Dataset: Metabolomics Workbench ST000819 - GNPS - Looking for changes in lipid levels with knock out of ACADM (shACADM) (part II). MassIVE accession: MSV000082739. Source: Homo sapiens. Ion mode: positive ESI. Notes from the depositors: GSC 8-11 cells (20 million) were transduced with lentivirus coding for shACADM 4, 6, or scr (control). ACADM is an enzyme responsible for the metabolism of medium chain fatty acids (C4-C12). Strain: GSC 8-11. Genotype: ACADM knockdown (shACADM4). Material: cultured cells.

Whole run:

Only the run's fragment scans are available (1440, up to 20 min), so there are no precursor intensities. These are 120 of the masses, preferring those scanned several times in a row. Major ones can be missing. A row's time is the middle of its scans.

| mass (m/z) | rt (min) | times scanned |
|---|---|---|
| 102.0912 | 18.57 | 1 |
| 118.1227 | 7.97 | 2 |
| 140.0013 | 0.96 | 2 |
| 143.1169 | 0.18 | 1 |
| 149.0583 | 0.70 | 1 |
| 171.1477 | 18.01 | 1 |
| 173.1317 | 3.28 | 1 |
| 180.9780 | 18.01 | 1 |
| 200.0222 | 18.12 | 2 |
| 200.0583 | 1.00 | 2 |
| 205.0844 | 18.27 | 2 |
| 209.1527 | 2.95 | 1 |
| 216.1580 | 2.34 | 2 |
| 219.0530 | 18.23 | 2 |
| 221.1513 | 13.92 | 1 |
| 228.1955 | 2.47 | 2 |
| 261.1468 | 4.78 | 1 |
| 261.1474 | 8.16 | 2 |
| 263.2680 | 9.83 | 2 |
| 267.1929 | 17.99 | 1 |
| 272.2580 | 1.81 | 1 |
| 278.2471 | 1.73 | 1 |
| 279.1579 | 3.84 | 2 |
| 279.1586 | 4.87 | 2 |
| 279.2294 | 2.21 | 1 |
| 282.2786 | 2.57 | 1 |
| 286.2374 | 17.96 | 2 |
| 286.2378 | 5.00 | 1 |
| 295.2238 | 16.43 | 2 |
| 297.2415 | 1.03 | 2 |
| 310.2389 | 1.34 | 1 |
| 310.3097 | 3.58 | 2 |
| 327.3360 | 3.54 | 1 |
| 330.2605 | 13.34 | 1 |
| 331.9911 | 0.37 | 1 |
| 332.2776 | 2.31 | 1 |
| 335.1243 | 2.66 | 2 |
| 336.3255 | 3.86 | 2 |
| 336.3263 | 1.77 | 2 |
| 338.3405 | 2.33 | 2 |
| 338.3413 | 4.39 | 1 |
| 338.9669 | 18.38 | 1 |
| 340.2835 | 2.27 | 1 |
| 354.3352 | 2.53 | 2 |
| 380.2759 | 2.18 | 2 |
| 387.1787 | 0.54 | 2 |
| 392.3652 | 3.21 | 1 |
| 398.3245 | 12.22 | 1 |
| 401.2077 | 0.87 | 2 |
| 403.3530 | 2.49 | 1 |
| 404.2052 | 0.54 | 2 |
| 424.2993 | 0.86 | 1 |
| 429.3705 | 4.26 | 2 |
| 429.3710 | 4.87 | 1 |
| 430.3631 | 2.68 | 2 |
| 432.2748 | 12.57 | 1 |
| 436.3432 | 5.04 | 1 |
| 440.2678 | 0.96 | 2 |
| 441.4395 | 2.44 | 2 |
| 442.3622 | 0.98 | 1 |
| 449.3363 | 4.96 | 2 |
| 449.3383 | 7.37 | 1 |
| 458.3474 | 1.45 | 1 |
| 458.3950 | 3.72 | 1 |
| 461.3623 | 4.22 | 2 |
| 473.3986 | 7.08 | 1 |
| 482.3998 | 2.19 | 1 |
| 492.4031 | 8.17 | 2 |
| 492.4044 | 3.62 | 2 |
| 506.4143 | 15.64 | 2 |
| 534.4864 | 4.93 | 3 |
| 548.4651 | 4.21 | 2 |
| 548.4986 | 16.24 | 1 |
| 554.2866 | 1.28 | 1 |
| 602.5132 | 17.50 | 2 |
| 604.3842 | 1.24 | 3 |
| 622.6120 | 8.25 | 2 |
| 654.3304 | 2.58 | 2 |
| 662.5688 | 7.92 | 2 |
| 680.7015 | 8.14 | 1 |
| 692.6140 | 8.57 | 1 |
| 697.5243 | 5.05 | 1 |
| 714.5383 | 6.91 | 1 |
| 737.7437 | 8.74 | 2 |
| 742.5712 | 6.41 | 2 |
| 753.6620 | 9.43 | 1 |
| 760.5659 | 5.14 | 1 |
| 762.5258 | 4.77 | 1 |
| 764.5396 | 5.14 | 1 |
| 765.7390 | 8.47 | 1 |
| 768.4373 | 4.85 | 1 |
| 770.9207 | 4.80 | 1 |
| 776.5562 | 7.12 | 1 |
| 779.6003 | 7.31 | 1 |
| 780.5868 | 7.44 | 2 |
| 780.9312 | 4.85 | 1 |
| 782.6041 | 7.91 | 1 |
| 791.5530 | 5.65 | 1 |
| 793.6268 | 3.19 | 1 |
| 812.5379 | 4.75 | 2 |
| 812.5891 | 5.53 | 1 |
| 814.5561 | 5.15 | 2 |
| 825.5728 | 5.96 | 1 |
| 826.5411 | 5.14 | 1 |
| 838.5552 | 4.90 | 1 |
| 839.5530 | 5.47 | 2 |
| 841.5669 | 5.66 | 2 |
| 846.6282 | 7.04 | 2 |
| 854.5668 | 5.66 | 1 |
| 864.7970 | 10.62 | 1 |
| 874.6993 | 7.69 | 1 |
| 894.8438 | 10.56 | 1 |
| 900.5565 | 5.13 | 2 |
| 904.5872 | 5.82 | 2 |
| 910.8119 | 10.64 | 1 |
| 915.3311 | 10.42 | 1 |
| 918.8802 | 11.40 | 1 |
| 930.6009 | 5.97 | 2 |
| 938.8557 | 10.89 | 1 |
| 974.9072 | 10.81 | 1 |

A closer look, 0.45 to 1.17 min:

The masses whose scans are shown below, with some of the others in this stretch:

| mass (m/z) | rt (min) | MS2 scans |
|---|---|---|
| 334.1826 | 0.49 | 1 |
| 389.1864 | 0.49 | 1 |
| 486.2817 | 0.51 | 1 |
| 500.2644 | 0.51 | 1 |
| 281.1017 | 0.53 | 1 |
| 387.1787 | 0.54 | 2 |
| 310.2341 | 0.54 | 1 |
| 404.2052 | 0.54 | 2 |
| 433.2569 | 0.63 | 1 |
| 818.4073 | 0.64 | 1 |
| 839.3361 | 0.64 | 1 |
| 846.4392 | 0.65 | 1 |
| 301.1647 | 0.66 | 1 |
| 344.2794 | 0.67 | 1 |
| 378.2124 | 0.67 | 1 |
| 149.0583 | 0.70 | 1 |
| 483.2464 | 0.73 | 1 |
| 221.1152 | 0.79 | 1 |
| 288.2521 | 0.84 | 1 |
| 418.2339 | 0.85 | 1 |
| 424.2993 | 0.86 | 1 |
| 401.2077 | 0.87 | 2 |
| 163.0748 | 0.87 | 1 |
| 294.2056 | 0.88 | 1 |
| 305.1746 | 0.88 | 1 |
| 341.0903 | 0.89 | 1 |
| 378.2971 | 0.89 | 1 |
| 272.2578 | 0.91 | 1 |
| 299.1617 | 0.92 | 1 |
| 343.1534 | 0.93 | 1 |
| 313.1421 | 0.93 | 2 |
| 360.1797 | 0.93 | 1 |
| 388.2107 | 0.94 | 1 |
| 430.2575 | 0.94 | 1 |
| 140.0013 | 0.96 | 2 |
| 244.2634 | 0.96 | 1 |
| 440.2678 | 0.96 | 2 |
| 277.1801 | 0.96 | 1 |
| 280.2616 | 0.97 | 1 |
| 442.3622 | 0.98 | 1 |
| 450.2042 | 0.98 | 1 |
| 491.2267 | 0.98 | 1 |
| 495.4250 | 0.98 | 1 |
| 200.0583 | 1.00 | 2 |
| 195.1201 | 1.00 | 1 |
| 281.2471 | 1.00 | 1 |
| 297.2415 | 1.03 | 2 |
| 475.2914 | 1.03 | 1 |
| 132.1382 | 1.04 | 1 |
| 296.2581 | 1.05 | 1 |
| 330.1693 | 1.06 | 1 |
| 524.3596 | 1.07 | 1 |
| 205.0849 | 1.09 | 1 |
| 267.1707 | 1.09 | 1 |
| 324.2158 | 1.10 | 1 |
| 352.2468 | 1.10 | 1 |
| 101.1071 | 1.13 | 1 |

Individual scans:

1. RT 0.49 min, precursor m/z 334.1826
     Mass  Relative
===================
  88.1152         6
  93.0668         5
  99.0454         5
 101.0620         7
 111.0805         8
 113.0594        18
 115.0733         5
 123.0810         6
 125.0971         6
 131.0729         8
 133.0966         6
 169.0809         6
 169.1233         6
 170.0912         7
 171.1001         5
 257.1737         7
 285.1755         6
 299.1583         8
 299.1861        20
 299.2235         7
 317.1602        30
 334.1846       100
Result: Best ion formula, uncertain: C15H28NO7+. This spectrum alone may not be enough to confirm it.

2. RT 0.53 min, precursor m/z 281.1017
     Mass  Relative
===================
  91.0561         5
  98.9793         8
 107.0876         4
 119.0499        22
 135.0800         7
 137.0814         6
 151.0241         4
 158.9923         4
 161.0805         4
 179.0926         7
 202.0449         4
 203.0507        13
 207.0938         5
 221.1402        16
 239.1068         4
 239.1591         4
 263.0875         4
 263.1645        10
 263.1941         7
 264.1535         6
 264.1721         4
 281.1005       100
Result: Neutral losses: C6H10O5 to 119.0499.

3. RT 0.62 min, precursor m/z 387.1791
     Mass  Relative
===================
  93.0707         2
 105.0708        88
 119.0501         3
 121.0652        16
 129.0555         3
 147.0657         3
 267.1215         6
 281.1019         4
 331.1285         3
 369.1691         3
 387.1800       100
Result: Best ion formula, uncertain: C22H27O6+. A better scan would help confirm this.

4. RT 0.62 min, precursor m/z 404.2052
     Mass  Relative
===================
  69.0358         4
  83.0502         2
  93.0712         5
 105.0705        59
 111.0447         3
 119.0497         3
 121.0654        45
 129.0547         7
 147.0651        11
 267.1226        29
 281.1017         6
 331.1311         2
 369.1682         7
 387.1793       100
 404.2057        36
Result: Likely formula C22H26O6 ([M+NH4]+, ion C22H30NO6+). (p = 0.99).
Fragment ions: m/z 404.2057 C22H30NO6+ (precursor) | m/z 387.1793 C22H27O6+ (NH3 lost) | m/z 369.1682 C22H25O5+ (H2O + NH3 lost) | m/z 281.1017 C14H17O6+ (C8H13N lost) | m/z 267.1226 C14H19O5+ (C8H11NO lost) | m/z 147.0651 C6H11O4+ | m/z 129.0547 C6H9O3+ | m/z 121.0654 C8H9O+ | m/z 105.0705 C8H9+
Structure candidates for C22H26O6 [M+NH4]+, most likely first: 47% Cc1ccc(C2OC3COC(c4ccc(C)cc4)OC3C(C(O)CO)O2)cc1 | 6% Cc1cccc(C2OC3COC(c4cccc(C)c4)OC3C(C(O)CO)O2)c1 | 5% Cc1ccccc1C1OC2COC(c3ccccc3C)OC2C(C(O)CO)O1 | 4% Cc1ccc(C2OCC(C3OC(c4ccc(C)cc4)OC3C(O)CO)O2)cc1 | 38% something else

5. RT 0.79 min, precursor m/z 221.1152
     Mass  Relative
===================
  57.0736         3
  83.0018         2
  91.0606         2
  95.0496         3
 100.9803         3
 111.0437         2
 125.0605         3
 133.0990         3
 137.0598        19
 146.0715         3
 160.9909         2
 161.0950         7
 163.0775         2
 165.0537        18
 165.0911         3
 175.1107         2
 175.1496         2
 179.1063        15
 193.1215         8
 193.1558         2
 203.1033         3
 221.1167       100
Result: Likely formula C13H16O3 ([M+H]+, ion C13H17O3+). (p = 0.89).
Fragment ions: m/z 221.1167 C13H17O3+ (precursor) | m/z 193.1215 C12H17O2+ (CO lost) | m/z 179.1063 C11H15O2+ (C2H2O lost) | m/z 175.1107 C12H15O+ (CH2O2 lost) | m/z 165.0911 C10H13O2+ (C3H4O lost) | m/z 165.0537 C9H9O3+ (C4H8 lost) | m/z 161.0950 C11H13O+ (C2H4O2 lost) | m/z 146.0715 C10H10O+• | m/z 137.0598 C8H9O2+ (C5H8O lost) | m/z 111.0437 C6H7O2+ (C7H10O lost) | m/z 95.0496 C6H7O+ (C7H10O2 lost)

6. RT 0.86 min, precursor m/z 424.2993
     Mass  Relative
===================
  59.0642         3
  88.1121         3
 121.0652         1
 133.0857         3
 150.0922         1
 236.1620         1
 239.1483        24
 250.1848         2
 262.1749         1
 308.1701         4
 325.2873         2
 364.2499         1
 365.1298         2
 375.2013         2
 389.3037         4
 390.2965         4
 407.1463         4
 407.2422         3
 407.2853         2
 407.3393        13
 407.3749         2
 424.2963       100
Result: Fragments with one fitting formula: 121.0652 C8H9O+, 88.1121 C5H14N+.

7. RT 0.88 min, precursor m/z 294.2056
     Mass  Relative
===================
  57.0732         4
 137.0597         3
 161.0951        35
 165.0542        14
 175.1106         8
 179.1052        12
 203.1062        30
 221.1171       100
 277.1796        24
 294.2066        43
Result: Composition C17H28NO3+; not identified further. (p = 1.00). Likely class: Benzene and substituted derivatives.
Fragment ions: m/z 294.2066 C17H28NO3+ (precursor) | m/z 277.1796 C17H25O3+ (NH3 lost) | m/z 221.1171 C13H17O3+ (C4H11N lost) | m/z 175.1106 C12H15O+ (C5H13NO2 lost) | m/z 165.0542 C9H9O3+ (C8H19N lost) | m/z 161.0951 C11H13O+ (C6H15NO2 lost)

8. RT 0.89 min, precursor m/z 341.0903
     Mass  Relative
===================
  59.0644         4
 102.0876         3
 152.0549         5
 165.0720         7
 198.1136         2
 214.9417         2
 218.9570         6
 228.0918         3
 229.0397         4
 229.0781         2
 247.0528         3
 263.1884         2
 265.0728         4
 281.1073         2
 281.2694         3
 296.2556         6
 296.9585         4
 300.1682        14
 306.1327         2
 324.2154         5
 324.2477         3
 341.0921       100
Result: No confident match or formula.

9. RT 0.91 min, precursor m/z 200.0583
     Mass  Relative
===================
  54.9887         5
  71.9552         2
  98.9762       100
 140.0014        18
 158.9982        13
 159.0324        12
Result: Probably not a sample metabolite as such: calcium adduct ion, CaC7H14NO3+. (p = 0.58)

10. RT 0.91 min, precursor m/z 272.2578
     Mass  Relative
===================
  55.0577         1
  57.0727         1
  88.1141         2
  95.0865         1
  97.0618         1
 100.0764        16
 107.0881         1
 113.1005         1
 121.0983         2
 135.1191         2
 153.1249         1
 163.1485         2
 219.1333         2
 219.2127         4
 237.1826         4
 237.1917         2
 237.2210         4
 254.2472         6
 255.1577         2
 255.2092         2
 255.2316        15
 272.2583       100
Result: Composition C16H34NO2+; not identified further. (p = 0.99).
Fragment ions: m/z 272.2583 C16H34NO2+ (precursor) | m/z 255.2316 C16H31O2+ (NH3 lost) | m/z 254.2472 C16H32NO+ (H2O lost) | m/z 237.2210 C16H29O+ (H2O + NH3 lost) | m/z 100.0764 C5H10NO+ (C11H24O lost)

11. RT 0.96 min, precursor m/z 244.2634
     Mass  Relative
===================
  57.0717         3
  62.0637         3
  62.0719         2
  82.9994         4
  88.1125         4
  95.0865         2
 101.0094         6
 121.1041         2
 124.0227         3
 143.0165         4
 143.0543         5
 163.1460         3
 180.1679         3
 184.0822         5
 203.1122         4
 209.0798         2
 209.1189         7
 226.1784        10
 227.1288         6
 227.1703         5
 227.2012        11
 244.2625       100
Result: Fragments with one fitting formula: 88.1125 C5H14N+.

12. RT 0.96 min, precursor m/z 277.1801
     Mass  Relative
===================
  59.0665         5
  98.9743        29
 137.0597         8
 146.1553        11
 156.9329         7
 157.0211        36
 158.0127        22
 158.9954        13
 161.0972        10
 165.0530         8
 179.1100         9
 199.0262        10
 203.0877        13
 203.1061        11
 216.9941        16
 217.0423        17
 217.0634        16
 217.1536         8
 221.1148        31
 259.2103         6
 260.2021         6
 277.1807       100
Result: Composition C17H25O3+; not identified further. A better scan would help confirm this.

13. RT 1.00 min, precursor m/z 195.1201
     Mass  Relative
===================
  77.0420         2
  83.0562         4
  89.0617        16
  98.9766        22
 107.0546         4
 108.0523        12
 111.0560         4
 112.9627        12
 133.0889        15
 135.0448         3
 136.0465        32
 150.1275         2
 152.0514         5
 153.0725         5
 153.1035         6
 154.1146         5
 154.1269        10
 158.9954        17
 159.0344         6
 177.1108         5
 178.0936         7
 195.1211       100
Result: Neutral losses: NH3 to 178.0936, H2O to 177.1108, C3H6 to 153.0725, C3H9N to 136.0465.

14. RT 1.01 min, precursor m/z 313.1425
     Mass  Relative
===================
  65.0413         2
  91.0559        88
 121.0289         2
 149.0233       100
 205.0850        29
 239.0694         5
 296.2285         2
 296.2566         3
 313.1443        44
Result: [M+H]+ of C19H20O4; probably Benzyl butyl phthalate, CCCCOC(=O)c1ccccc1C(=O)OCc1ccccc1 or a near isomer. (p = 0.81).
Fragment ions: m/z 313.1443 C19H21O4+ (precursor) | m/z 239.0694 C15H11O3+ (C4H10O lost) | m/z 205.0850 C12H13O3+ (C7H8O lost) | m/z 149.0233 C8H5O3+ (C11H16O lost)
Structure candidates for C19H20O4 [M+H]+, most likely first: 45% Benzyl butyl phthalate, CCCCOC(=O)c1ccccc1C(=O)OCc1ccccc1 | 55% something else

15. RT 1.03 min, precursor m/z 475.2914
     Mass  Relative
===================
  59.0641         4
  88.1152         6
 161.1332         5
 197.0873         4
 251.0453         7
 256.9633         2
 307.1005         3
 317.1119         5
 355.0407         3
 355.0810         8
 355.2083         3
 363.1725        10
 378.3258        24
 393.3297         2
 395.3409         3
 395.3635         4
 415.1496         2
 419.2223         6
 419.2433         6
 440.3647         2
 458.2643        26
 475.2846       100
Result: Neutral losses: NH3 to 458.2643. Fragments with one fitting formula: 161.1332 C12H17+.

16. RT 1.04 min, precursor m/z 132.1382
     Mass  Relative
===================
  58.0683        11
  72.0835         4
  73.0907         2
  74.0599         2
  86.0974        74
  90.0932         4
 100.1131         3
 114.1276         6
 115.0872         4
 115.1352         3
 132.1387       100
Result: Composition C7H18NO+; not identified further. A better scan would help confirm this.

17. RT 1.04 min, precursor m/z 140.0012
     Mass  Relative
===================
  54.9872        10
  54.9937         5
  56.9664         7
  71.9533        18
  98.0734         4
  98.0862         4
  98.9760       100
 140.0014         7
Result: Likely inorganic or metal-containing ion. (p = 0.80)

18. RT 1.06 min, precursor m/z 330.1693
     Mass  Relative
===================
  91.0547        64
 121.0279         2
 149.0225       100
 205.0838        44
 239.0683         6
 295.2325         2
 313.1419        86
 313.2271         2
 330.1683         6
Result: [M+NH4]+ of C19H20O4: Benzyl butyl phthalate, CCCCOC(=O)c1ccccc1C(=O)OCc1ccccc1, or an isomer much like it. (p = 0.99).
Fragment ions: m/z 330.1683 C19H24NO4+ (precursor) | m/z 313.1419 C19H21O4+ (NH3 lost) | m/z 149.0225 C8H5O3+ (C11H19NO lost) | m/z 91.0547 C7H7+

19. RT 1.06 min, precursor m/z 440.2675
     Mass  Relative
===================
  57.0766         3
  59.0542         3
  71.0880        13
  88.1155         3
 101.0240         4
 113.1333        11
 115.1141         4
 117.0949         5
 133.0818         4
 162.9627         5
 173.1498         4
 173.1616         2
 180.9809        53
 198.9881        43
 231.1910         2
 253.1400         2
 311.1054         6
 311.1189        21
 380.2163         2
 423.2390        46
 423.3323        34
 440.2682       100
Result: Best ion formula, uncertain: C20H42NO7S+. A better scan would help confirm this.

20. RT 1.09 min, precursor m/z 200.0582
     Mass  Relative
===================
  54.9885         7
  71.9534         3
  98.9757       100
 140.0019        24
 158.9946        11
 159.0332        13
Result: Probably not a sample metabolite as such: calcium adduct ion, CaC7H14NO3+. (p = 0.58)

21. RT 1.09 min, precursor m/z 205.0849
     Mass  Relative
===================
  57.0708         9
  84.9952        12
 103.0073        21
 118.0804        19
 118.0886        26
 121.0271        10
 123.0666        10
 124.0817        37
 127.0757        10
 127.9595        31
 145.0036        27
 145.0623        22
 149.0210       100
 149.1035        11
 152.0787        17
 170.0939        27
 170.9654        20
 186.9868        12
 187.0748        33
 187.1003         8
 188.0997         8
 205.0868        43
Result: Best ion formula, uncertain: C12H13O3+. Some main peaks are unassigned, so the spectrum may be mixed.

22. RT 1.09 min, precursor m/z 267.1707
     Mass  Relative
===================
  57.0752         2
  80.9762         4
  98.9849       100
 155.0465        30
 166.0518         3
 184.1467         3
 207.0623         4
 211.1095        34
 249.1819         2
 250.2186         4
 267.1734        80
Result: C12H27O4P, seen as [M+H]+; assigned to Tributyl phosphate, CCCCOP(=O)(OCCCC)OCCCC. (p = 0.91). Likely class: Organic phosphoric acids and derivatives.
Fragment ions: m/z 267.1734 C12H28O4P+ (precursor) | m/z 211.1095 C8H20O4P+ from *OP(=O)(OCCCC)OCCCC | m/z 155.0465 C4H12O4P+ (C8H16 lost) | m/z 98.9849 H4O4P+ (C12H24 lost)
Structure candidates for C12H27O4P [M+H]+, most likely first: 91% Tributyl phosphate, CCCCOP(=O)(OCCCC)OCCCC | 9% something else

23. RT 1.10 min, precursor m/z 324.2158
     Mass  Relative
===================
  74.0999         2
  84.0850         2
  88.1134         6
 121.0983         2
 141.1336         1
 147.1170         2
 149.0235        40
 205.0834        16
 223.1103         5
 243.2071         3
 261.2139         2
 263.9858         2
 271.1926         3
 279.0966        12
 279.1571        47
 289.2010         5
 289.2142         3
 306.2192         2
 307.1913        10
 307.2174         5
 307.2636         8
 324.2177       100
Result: [M+NH4]+ of C18H26O4; probably Dipentyl phthalate, CCCCCOC(=O)c1ccccc1C(=O)OCCCCC or a near isomer. A better scan would help confirm this. (p = 0.70).
Fragment ions: m/z 324.2177 C18H30NO4+ (precursor) | m/z 307.1913 C18H27O4+ (NH3 lost) | m/z 279.1571 C16H23O4+ (C2H7N lost) | m/z 149.0235 C8H5O3+ | m/z 147.1170 C11H15+ (C7H15NO4 lost)
Structure candidates, most likely first: 36% Dipentyl phthalate, CCCCCOC(=O)c1ccccc1C(=O)OCCCCC as [M+NH4]+ | 7% CCCCCC(O)C=CCN(C)CC(O)c1ccc(O)c(O)c1 as [M+H]+ | 57% something else

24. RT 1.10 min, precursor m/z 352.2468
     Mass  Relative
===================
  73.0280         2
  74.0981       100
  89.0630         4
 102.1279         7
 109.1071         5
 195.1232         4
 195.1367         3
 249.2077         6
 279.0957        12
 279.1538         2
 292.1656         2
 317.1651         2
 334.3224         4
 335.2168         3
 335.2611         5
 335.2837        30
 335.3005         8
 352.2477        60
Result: Best ion formula, uncertain: C20H34NO4+. This spectrum alone may not be enough to confirm it. Some main peaks are unassigned, so the spectrum may be mixed.

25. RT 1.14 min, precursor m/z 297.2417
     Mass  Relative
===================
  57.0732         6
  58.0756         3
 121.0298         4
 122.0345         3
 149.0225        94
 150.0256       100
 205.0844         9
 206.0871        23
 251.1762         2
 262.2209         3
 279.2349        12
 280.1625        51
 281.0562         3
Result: Best ion formula, uncertain: C18H33O3+. Another ion of the same compound would help confirm this. Some main peaks are unassigned, so the spectrum may be mixed.

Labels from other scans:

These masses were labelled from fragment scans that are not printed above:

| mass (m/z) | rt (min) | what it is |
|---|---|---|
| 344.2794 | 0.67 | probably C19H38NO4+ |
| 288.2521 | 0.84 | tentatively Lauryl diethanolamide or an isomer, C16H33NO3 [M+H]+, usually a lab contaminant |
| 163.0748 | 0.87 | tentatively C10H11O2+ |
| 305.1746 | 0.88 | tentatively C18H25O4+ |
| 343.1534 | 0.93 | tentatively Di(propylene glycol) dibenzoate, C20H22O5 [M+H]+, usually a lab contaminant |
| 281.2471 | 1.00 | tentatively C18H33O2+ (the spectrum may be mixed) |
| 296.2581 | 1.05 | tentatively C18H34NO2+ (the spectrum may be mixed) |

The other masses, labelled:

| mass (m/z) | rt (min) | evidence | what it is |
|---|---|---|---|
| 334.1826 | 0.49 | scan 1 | tentatively C15H28NO7+ |
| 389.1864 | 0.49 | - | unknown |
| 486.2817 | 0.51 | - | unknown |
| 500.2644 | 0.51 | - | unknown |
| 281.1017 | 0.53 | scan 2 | unknown |
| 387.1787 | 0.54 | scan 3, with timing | probably [M+H]+ of the molecule that gives 404.2052 (C22H26O6) |
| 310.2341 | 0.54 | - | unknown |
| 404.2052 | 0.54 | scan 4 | probably C22H26O6 [M+NH4]+ |
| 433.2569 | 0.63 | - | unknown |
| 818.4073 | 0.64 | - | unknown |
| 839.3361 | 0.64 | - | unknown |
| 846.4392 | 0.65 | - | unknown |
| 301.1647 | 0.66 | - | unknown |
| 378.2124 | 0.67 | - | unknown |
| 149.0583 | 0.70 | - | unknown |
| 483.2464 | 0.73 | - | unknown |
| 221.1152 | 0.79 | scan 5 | probably C13H16O3 [M+H]+ |
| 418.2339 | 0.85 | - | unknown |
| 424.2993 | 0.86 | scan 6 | unknown |
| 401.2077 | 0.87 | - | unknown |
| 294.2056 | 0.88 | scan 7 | C17H28NO3+ |
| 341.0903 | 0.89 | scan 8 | unknown |
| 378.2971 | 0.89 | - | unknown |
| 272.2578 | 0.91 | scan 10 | C16H34NO2+ |
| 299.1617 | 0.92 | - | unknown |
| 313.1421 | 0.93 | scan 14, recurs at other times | likely Benzyl butyl phthalate or an isomer, C19H20O4 [M+H]+, usually a lab contaminant (perhaps background, or a peak's tail) |
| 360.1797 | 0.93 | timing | probably [M+NH4]+ of the molecule that gives 343.1534 (tentatively Di(propylene glycol) dibenzoate), usually a lab contaminant |
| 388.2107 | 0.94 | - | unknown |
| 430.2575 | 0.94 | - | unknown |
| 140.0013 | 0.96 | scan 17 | probably an inorganic or metal-containing ion |
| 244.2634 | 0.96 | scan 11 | unknown |
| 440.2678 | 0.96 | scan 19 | tentatively C20H42NO7S+ |
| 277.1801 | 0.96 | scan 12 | probably C17H25O3+ |
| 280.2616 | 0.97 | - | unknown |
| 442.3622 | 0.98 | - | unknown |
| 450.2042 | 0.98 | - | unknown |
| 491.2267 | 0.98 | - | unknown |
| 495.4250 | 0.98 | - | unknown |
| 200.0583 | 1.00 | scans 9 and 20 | probably a calcium adduct ion |
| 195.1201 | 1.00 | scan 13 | unknown |
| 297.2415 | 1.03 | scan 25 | tentatively C18H33O3+ (the spectrum may be mixed) |
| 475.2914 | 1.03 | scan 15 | unknown |
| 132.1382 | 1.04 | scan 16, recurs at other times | probably C7H18NO+ (perhaps background, or a peak's tail) |
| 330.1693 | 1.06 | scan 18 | Benzyl butyl phthalate or an isomer, C19H20O4 [M+NH4]+, usually a lab contaminant |
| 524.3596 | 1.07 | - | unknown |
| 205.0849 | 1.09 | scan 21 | tentatively C12H13O3+ (the spectrum may be mixed) |
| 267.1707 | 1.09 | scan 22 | Tributyl phosphate, C12H27O4P [M+H]+, usually a lab contaminant |
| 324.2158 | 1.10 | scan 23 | likely Dipentyl phthalate or an isomer, C18H26O4 [M+NH4]+, usually a lab contaminant |
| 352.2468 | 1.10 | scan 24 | tentatively C20H34NO4+ (the spectrum may be mixed) |
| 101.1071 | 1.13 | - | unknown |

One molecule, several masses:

- At 0.54 min, 2 masses probably come from one molecule, C22H26O6: 404.2052 [M+NH4]+ and 387.1787 [M+H]+.
- At 0.93 min, 2 masses probably come from one molecule, tentatively Di(propylene glycol) dibenzoate (C20H22O5), usually a lab contaminant: 343.1534 [M+H]+ and 360.1797 [M+NH4]+.